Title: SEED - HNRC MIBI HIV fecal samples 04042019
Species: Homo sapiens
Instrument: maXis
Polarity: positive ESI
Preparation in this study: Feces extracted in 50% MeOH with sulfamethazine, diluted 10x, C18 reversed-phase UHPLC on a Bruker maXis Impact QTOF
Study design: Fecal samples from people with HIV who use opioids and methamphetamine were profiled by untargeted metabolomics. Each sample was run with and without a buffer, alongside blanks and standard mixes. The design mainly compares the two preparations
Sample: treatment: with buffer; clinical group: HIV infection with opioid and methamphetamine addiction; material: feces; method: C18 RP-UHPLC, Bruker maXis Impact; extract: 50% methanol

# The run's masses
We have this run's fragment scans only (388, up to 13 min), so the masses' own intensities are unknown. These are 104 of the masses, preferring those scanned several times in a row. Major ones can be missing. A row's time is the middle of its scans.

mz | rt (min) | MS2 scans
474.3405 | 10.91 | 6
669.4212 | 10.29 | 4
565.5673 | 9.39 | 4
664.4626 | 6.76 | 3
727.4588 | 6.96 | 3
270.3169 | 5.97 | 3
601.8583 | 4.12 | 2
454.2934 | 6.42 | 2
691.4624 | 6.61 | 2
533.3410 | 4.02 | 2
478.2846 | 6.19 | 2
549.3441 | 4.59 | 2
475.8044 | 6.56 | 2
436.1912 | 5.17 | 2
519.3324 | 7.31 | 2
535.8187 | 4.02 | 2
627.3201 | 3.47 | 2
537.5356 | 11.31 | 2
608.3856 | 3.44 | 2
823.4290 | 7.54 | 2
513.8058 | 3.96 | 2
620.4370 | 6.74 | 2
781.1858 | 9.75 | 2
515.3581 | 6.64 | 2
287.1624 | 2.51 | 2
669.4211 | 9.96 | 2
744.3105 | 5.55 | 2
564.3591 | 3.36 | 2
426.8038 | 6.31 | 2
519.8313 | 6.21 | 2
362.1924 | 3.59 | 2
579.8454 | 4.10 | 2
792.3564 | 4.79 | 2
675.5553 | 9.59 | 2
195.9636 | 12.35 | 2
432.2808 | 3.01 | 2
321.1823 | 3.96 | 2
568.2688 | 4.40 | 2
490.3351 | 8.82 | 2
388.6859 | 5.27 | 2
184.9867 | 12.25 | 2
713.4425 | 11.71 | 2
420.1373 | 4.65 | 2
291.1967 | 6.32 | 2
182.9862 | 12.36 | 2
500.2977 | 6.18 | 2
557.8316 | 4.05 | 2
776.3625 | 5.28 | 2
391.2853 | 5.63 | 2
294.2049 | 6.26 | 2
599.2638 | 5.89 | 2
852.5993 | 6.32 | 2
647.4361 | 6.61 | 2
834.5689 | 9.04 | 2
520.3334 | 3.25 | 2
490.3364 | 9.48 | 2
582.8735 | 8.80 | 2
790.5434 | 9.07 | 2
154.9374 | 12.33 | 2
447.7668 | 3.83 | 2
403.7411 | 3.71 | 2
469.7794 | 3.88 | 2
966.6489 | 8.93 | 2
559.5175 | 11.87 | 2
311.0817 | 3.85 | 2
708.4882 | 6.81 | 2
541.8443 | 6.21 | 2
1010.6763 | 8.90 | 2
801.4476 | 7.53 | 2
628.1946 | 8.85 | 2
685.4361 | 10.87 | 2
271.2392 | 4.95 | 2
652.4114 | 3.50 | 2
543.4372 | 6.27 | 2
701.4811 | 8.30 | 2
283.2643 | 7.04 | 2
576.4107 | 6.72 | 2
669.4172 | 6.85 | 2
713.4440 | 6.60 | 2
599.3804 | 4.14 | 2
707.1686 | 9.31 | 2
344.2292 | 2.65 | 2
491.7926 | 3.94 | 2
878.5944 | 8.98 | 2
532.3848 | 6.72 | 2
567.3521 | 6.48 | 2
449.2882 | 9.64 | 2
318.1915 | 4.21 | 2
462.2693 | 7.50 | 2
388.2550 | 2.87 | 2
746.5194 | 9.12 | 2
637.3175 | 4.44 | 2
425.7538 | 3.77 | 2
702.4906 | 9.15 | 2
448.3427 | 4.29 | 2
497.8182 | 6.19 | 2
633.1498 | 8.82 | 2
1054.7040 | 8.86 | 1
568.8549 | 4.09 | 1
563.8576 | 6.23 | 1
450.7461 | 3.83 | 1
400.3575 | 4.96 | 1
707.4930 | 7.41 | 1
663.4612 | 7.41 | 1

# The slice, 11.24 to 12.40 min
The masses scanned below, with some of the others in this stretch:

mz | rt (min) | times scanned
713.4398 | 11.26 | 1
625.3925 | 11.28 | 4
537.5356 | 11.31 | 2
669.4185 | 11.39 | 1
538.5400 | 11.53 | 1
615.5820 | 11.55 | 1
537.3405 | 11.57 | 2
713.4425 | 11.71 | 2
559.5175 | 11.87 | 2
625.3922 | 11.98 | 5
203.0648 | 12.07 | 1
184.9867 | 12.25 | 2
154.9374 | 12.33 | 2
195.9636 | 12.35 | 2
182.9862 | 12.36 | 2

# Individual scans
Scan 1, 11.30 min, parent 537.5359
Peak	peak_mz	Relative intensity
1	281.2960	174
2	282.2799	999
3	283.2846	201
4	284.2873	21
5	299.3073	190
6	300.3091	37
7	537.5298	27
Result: [M+H]+ of C34H68N2O2; a weak lead is N-[2-(hexadecanoylamino)ethyl]hexadecanamide, CCCCCCCCCCCCCCCC(=O)NCCNC(=O)CCCCCCCCCCCCCCC or something close to it. Estimated probability 0.68. Class: Fatty Acyls.
Peak formulas, by exact mass: 299.3073 C18H39N2O+; 282.2799 C18H36NO+; 281.2960 C18H37N2+

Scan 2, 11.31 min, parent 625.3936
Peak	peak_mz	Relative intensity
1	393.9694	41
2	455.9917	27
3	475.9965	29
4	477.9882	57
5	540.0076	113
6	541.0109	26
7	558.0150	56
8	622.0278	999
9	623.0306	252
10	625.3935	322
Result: Tentative composition C32H58NaO10+. Another ion of the same compound would help confirm this. Some main peaks are unassigned, so the spectrum may be mixed.

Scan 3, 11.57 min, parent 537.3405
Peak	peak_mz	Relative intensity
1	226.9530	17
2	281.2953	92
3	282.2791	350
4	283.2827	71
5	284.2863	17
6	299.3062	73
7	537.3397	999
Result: Ion formula C28H50NaO8+; adduct and structure open. Another ion of the same compound would help confirm this.

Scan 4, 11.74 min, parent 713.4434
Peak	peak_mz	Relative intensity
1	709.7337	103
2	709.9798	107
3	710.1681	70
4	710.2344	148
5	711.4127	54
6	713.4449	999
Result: Tentative composition C36H66NaO12+. Another ion of the same compound would help confirm this.

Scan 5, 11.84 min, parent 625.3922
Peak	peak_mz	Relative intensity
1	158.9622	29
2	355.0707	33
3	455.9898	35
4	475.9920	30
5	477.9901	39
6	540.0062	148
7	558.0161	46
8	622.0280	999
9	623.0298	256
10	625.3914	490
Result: Tentative composition C32H58NaO10+. Another ion of the same compound would help confirm this. Some main peaks are unassigned, so the spectrum may be mixed.

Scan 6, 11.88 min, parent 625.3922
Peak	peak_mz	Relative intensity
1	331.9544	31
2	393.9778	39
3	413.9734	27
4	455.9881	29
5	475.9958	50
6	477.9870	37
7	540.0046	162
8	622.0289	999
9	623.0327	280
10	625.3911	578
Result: Tentative composition C32H58NaO10+. Another ion of the same compound would help confirm this. Some main peaks are unassigned, so the spectrum may be mixed.

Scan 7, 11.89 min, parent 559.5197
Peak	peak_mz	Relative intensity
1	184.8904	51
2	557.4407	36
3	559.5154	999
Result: Likely inorganic or metal-containing ion. This scan alone may not settle the call. Estimated probability 0.77.

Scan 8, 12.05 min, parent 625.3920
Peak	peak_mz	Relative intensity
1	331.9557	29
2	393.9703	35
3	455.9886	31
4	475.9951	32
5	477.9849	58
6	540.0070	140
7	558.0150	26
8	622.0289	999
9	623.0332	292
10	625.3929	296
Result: Ion formula C32H58NaO10+; adduct and structure open. Another ion of the same compound would help confirm this. Some main peaks are unassigned, so the spectrum may be mixed.

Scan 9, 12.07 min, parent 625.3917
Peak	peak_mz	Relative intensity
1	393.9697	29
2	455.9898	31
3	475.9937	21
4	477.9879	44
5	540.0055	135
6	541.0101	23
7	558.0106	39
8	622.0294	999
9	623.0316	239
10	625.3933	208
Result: Ion formula C32H58NaO10+; adduct and structure open. Another ion of the same compound would help confirm this. Some main peaks are unassigned, so the spectrum may be mixed.

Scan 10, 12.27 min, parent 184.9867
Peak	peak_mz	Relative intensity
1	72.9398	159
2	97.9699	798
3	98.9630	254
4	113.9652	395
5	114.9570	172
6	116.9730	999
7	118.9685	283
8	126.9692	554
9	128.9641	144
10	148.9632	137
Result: Likely inorganic or metal-containing ion. Estimated probability 0.80.

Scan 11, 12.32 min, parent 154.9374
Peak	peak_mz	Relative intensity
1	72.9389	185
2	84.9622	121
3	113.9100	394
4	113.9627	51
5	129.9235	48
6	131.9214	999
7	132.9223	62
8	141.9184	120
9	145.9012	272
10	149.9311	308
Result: Likely inorganic or metal-containing ion. Estimated probability 0.80.

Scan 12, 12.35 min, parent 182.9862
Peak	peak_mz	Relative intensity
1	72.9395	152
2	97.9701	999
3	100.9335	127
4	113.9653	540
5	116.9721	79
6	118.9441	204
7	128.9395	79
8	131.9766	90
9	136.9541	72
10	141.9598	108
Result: Likely inorganic or metal-containing ion. Estimated probability 0.80.

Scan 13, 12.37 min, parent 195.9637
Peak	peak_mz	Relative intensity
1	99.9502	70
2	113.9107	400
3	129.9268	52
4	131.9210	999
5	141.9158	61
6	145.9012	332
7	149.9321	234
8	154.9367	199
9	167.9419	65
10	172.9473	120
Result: Likely inorganic or metal-containing ion. Estimated probability 0.80.

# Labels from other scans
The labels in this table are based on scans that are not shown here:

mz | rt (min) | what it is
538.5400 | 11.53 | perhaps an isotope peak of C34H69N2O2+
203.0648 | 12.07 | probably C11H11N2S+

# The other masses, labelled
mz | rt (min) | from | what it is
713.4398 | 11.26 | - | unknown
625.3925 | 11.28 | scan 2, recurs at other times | tentatively C32H58NaO10+ (the spectrum may be mixed) (perhaps background, or a peak's tail)
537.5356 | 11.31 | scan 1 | tentatively N-[2-(hexadecanoylamino)ethyl]hexadecanamide or an isomer, C34H68N2O2 [M+H]+, usually a lab contaminant
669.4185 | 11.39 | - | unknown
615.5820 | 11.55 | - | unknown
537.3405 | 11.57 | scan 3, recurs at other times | probably C28H50NaO8+ (perhaps background, or a peak's tail)
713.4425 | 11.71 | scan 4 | tentatively C36H66NaO12+
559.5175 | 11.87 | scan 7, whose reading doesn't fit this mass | unknown
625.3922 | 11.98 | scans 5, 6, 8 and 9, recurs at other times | tentatively C32H58NaO10+ (the spectrum may be mixed) (perhaps background, or a peak's tail)
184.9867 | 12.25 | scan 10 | probably an inorganic or metal-containing ion
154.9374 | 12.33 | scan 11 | probably an inorganic or metal-containing ion
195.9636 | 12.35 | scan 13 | probably an inorganic or metal-containing ion
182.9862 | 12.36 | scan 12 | probably an inorganic or metal-containing ion